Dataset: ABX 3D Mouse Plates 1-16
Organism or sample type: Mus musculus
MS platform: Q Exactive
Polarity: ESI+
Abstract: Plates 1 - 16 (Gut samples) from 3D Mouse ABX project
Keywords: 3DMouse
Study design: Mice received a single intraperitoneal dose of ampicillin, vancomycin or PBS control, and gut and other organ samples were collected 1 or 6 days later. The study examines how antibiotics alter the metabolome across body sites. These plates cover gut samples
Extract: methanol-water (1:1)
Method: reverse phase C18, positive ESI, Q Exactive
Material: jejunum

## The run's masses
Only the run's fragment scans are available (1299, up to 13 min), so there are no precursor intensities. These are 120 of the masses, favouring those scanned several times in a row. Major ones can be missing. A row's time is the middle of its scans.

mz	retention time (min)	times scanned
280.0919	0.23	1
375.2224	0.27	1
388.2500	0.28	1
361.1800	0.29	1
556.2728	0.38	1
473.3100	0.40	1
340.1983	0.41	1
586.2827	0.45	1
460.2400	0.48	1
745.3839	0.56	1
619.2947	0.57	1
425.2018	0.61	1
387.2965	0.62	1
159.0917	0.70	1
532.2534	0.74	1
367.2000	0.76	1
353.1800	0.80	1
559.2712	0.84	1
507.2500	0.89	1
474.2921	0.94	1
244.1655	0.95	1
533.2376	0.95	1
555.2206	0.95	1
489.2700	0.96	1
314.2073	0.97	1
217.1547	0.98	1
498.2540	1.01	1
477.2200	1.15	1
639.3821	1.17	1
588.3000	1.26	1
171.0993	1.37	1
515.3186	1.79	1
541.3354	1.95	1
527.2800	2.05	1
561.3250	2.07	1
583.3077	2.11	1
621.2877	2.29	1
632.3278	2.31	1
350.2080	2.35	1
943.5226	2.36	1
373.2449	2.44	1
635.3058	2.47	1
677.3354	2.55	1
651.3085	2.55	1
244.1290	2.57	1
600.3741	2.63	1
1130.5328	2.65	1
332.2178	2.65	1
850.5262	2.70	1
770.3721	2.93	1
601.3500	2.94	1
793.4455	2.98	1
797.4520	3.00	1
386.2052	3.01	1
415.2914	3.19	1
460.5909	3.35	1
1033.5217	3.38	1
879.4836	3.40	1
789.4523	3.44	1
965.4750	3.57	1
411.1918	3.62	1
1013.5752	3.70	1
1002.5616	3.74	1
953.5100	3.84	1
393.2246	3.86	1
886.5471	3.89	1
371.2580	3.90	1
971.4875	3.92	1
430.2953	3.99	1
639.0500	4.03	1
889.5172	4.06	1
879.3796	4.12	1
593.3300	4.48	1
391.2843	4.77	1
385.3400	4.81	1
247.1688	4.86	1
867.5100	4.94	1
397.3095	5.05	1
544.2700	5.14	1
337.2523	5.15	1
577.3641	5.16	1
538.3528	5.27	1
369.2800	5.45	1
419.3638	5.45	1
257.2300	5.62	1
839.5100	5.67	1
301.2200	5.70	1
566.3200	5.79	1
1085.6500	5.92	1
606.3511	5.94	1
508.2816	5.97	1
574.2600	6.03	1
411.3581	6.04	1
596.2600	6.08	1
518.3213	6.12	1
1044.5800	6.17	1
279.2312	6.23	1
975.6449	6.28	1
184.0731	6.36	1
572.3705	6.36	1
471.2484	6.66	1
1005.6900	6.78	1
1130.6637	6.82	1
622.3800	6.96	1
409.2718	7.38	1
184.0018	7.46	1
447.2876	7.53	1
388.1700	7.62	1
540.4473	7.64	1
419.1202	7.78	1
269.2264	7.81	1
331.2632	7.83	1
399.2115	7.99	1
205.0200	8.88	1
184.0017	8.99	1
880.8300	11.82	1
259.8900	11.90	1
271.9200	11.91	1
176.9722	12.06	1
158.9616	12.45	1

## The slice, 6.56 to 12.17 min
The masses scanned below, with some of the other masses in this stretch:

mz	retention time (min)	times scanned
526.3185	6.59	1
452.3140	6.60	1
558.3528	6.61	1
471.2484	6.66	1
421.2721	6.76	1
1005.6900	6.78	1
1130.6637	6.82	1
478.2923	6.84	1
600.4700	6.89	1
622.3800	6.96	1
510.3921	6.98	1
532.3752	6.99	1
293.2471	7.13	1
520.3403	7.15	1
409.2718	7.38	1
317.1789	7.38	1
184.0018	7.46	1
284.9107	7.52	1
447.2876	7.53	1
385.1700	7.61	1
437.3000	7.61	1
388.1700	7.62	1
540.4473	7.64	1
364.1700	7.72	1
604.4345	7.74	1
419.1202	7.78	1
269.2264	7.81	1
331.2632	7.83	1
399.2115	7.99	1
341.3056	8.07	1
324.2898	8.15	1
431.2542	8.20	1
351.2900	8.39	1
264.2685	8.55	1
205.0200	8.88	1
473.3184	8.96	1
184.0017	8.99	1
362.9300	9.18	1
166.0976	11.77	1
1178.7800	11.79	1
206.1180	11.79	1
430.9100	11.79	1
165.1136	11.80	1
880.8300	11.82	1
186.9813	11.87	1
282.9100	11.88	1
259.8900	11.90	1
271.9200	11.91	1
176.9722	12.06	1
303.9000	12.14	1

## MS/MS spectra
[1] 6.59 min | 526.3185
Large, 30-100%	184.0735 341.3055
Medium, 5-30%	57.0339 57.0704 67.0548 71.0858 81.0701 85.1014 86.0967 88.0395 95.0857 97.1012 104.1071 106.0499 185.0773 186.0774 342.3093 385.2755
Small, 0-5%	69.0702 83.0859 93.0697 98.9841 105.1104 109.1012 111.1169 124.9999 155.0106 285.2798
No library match. No confident formula. Low-mass fragments fit 106.0499 C3H8NO3+, 104.1071 C5H14NO+, 97.1012 C7H13+, 95.0857 C7H11+, 88.0395 C3H6NO2+, 86.0967 C5H12N+, 85.1014 C6H13+, 81.0701 C6H9+, 71.0858 C5H11+, 67.0548 C5H7+, 57.0704 C4H9+, 57.0339 C3H5O+.

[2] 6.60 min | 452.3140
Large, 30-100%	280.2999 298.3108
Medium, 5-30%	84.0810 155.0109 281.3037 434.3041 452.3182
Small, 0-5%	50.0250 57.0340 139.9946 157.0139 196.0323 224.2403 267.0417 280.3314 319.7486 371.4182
Tentatively the lipid LPE O-17:1 (C22H46NO6P, [M+H]+). Confidence 0.64.
Peaks:
- m/z 84.0810 C5H10N+
- m/z 155.0109 C3H8O5P+
- m/z 280.2999 C19H38N+
- m/z 298.3108 C19H40NO+
- m/z 434.3041 C22H45NO5P+
- m/z 452.3182 C22H47NO6P+ (precursor)

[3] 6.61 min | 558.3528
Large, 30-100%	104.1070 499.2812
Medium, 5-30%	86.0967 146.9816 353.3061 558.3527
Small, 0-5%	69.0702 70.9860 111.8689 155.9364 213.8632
Tentatively the lipid LPC 19:1 (C27H54NO7P, [M+Na]+). Confidence 0.51.
Peaks:
- m/z 86.0967 C5H12N+
- m/z 104.1070 C5H14NO+
- m/z 146.9816 C2H5NaO4P+
- m/z 353.3061 C22H41O3+
- m/z 499.2812 C24H45NaO7P+
- m/z 558.3527 C27H54NNaO7P+ (precursor)

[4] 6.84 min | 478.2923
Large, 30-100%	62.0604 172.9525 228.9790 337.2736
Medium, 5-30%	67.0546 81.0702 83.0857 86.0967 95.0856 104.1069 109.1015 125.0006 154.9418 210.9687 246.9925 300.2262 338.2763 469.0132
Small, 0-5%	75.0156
Level 3: LPE 18:2 | C23H44NO7P | [M+H]+. The chain is known only by its carbons and double bonds.
Peaks:
- m/z 62.0604 C2H8NO+
- m/z 67.0546 C5H7+
- m/z 81.0702 C6H9+
- m/z 83.0857 C6H11+
- m/z 95.0856 C7H11+
- m/z 109.1015 C8H13+
- m/z 337.2736 C21H37O3+

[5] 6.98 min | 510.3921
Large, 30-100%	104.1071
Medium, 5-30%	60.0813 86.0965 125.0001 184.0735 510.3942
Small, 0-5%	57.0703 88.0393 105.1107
C26H56NO6P, seen as [M+H]+: LPC O-18:0. Belongs to ether lysophosphatidylcholine.
Peaks:
- m/z 57.0703 C4H9+
- m/z 60.0813 C3H10N+
- m/z 86.0965 C5H12N+
- m/z 104.1071 C5H14NO+
- m/z 125.0001 C2H6O4P+
- m/z 184.0735 C5H15NO4P+
- m/z 510.3942 C26H57NO6P+ (precursor)

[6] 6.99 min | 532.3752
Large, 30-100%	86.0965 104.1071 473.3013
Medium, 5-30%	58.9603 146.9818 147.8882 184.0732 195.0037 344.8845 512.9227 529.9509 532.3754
Elutes with scan 5, and together they fit one molecule, C26H56NO6P, as [M+H]+ there and [M+Na]+ here. Level 3: C26H56NO6P | [M+Na]+ | LPC O-18:0 or isomer. The spectrum gives chain length, not branching or attachment site. (ether lysophosphatidylcholine).
Peaks:
- m/z 86.0965 C5H12N+
- m/z 104.1071 C5H14NO+
- m/z 146.9818 C2H5NaO4P+
- m/z 473.3013 C23H47NaO6P+
- m/z 532.3754 C26H56NNaO6P+ (precursor)

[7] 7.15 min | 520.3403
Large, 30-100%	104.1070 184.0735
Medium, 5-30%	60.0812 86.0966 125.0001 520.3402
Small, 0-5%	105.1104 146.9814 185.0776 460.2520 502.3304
Ion C26H51NO7P+, likely [M+H]+ of C26H50NO7P; structure open. Confidence 0.95. Class: Glycerophospholipids.
Peaks:
- m/z 60.0812 C3H10N+
- m/z 86.0966 C5H12N+
- m/z 104.1070 C5H14NO+
- m/z 125.0001 C2H6O4P+
- m/z 184.0735 C5H15NO4P+
- m/z 502.3304 C26H49NO6P+
- m/z 520.3402 C26H51NO7P+ (precursor)

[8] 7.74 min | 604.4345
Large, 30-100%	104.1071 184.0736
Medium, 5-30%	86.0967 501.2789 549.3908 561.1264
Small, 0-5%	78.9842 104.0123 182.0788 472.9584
Lipid: LPC 24:2 (C32H62NO7P, [M+H]+).
Peaks:
- m/z 86.0967 C5H12N+
- m/z 104.1071 C5H14NO+
- m/z 184.0736 C5H15NO4P+
- m/z 549.3908 C29H58O7P+

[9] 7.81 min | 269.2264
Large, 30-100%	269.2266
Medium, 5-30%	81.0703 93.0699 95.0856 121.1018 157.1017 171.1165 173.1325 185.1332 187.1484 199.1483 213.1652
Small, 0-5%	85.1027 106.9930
Ion formula C20H29+; adduct and structure open. Confidence 1.00.
Peaks:
- m/z 81.0703 C6H9+
- m/z 93.0699 C7H9+
- m/z 95.0856 C7H11+
- m/z 121.1018 C9H13+
- m/z 157.1017 C12H13+
- m/z 171.1165 C13H15+
- m/z 173.1325 C13H17+
- m/z 185.1332 C14H17+
- m/z 187.1484 C14H19+
- m/z 199.1483 C15H19+
- m/z 269.2266 C20H29+ (precursor)

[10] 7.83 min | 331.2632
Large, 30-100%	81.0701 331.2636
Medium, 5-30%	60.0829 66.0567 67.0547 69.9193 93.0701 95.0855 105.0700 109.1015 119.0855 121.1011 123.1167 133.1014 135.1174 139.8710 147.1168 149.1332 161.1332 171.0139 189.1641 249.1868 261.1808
Ion formula C22H35O2+; adduct and structure open. Confidence 1.00. Class: Fatty Acyls.
Peaks:
- m/z 67.0547 C5H7+
- m/z 81.0701 C6H9+
- m/z 93.0701 C7H9+
- m/z 95.0855 C7H11+
- m/z 105.0700 C8H9+
- m/z 109.1015 C8H13+
- m/z 119.0855 C9H11+
- m/z 121.1011 C9H13+
- m/z 123.1167 C9H15+
- m/z 133.1014 C10H13+
- m/z 135.1174 C10H15+
- m/z 147.1168 C11H15+
- m/z 149.1332 C11H17+
- m/z 161.1332 C12H17+
- m/z 189.1641 C14H21+
- m/z 331.2636 C22H35O2+ (precursor)

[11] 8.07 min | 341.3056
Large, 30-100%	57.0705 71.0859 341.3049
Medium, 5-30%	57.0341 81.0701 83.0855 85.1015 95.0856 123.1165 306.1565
Ion formula C21H41O3+; adduct and structure open. Confidence 1.00. Class: Glycerolipids. May be an in-source fragment.
Peaks:
- m/z 57.0341 C3H5O+
- m/z 57.0705 C4H9+
- m/z 71.0859 C5H11+
- m/z 81.0701 C6H9+
- m/z 83.0855 C6H11+
- m/z 85.1015 C6H13+
- m/z 95.0856 C7H11+
- m/z 123.1165 C9H15+
- m/z 341.3049 C21H41O3+ (precursor)

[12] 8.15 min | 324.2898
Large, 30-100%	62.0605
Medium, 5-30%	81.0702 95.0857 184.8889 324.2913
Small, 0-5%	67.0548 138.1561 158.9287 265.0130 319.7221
Fragments are those of a N-acylethanolamine. Mass fits NAE 18:2, C20H37NO2, as [M+H]+. Double-bond position and branching are not determined.
Peaks:
- m/z 62.0605 C2H8NO+
- m/z 81.0702 C6H9+
- m/z 95.0857 C7H11+
- m/z 324.2913 C20H38NO2+ (precursor)

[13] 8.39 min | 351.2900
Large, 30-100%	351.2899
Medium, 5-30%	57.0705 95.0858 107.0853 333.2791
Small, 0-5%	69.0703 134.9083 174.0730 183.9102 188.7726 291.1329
Ion formula C22H39O3+; adduct and structure open. Confidence 0.95.
Possible structures for C22H38O3 [M+H]+ (probability):
- C=C1CCC2C(C)(C)C(O)CCC2(C)C1CCC(C)CCOC(C)=O: 9%
- CCCCCCCCCCCCCC(O)=C1C(=O)CC(C)(C)CC1=O: 6%
- CC(=O)OCCC(C)CCC1C(C)=CCC2C(C)(C)C(O)CCC12C: 4%
- not listed: 81%
Peaks:
- m/z 57.0705 C4H9+
- m/z 69.0703 C5H9+
- m/z 95.0858 C7H11+
- m/z 107.0853 C8H11+
- m/z 333.2791 C22H37O2+
- m/z 351.2899 C22H39O3+ (precursor)

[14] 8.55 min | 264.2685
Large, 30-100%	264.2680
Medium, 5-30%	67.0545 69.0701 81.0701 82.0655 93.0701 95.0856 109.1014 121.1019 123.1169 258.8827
Ion formula C18H34N+; adduct and structure open. Confidence 0.99.
Peaks:
- m/z 67.0545 C5H7+
- m/z 69.0701 C5H9+
- m/z 81.0701 C6H9+
- m/z 82.0655 C5H8N+
- m/z 93.0701 C7H9+
- m/z 95.0856 C7H11+
- m/z 109.1014 C8H13+
- m/z 121.1019 C9H13+
- m/z 123.1169 C9H15+
- m/z 264.2680 C18H34N+ (precursor)

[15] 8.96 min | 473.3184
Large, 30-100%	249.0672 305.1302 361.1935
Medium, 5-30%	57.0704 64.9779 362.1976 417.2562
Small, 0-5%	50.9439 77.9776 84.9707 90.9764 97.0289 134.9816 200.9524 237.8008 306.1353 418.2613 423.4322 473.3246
Ion C29H46O3P+, likely [M+H]+ of C29H45O3P; structure open. Confidence 0.93. Class: Benzene and substituted derivatives.
Possible structures for C29H45O3P [M+H]+ (probability):
- CC(C)(C)c1ccc(OP(C)(=O)Oc2ccc(C(C)(C)C)cc2C(C)(C)C)c(C(C)(C)C)c1: 25%
- bis(2,4-ditert-butylphenyl) methyl phosphite, COP(Oc1ccc(C(C)(C)C)cc1C(C)(C)C)Oc1ccc(C(C)(C)C)cc1C(C)(C)C: 14%
- Cc1cc(C(C)(C)C)c(OP(O)Oc2ccc(C(C)(C)C)cc2C(C)(C)C)c(C(C)(C)C)c1: 11%
- not listed: 50%
Peaks:
- m/z 57.0704 C4H9+
- m/z 249.0672 C13H14O3P+
- m/z 305.1302 C17H22O3P+
- m/z 361.1935 C21H30O3P+
- m/z 417.2562 C25H38O3P+

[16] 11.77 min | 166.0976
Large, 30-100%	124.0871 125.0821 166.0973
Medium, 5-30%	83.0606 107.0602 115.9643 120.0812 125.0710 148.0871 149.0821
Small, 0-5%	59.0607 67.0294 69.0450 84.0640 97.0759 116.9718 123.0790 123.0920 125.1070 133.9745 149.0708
Ion C8H12N3O+, likely [M+H]+ of C8H11N3O; structure open. Confidence 0.97.
Peaks:
- m/z 83.0606 C4H7N2+
- m/z 107.0602 C6H7N2+
- m/z 123.0920 C7H11N2+
- m/z 124.0871 C6H10N3+
- m/z 125.0710 C6H9N2O+
- m/z 148.0871 C8H10N3+
- m/z 149.0708 C8H9N2O+
- m/z 166.0973 C8H12N3O+ (precursor)

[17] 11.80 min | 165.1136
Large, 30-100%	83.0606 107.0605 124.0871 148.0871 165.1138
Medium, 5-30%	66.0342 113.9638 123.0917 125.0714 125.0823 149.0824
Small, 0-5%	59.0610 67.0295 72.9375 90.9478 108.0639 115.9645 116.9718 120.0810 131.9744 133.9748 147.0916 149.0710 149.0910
Ion formula C8H13N4+; adduct and structure open. Confidence 1.00.
Peaks:
- m/z 66.0342 C4H4N+
- m/z 83.0606 C4H7N2+
- m/z 107.0605 C6H7N2+
- m/z 123.0917 C7H11N2+
- m/z 124.0871 C6H10N3+
- m/z 125.0823 C5H9N4+
- m/z 148.0871 C8H10N3+
- m/z 149.0824 C7H9N4+
- m/z 165.1138 C8H13N4+ (precursor)

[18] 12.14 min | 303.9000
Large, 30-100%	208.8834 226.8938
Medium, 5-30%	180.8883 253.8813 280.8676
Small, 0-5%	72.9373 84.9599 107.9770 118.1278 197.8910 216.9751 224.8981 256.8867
Likely inorganic or metal-containing ion. Confidence 0.80.

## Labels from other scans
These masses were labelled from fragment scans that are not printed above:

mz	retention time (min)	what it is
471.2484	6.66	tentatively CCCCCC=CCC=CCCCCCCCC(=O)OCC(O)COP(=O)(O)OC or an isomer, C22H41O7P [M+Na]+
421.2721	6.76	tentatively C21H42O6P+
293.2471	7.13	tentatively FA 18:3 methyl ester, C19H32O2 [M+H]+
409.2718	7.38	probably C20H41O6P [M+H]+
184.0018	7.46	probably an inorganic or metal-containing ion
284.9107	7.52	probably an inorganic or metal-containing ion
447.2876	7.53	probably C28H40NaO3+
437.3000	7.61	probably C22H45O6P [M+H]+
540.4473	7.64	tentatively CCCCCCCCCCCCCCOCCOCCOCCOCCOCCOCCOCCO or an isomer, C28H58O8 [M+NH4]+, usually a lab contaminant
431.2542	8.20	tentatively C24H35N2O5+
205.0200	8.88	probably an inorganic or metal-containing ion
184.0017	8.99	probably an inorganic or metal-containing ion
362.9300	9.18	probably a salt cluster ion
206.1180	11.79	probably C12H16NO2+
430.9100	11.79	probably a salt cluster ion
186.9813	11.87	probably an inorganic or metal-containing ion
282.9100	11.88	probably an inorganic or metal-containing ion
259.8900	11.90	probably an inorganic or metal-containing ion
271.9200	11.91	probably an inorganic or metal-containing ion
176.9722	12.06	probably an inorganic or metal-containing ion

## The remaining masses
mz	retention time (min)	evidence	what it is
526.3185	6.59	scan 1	unknown
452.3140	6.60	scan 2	tentatively LPE O-17:1, C22H46NO6P [M+H]+
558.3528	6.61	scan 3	tentatively LPC 19:1, C27H54NO7P [M+Na]+
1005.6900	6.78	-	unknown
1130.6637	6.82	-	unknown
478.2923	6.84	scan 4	LPE 18:2, C23H44NO7P [M+H]+
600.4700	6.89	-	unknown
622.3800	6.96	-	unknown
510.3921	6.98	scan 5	putatively LPC O-18:0, C26H56NO6P [M+H]+
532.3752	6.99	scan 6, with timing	probably [M+Na]+ of the molecule that gives 510.3921 (putatively LPC O-18:0)
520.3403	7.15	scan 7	probably C26H50NO7P [M+H]+
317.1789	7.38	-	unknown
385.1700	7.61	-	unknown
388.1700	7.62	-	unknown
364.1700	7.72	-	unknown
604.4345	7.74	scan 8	LPC 24:2, C32H62NO7P [M+H]+
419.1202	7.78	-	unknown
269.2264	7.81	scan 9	C20H29+
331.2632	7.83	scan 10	C22H35O2+
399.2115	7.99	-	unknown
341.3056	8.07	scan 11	C21H41O3+
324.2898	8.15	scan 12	NAE 18:2, C20H37NO2 [M+H]+
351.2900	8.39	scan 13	C22H39O3+
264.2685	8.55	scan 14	C18H34N+
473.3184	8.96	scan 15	probably C29H45O3P [M+H]+
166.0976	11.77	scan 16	probably C8H11N3O [M+H]+
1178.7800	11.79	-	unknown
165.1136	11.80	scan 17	C8H13N4+
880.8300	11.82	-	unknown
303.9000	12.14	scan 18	probably an inorganic or metal-containing ion

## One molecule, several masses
- At 6.98 min, 2 masses probably come from one molecule, putatively LPC O-18:0 (C26H56NO6P): 510.3921 [M+H]+ and 532.3752 [M+Na]+.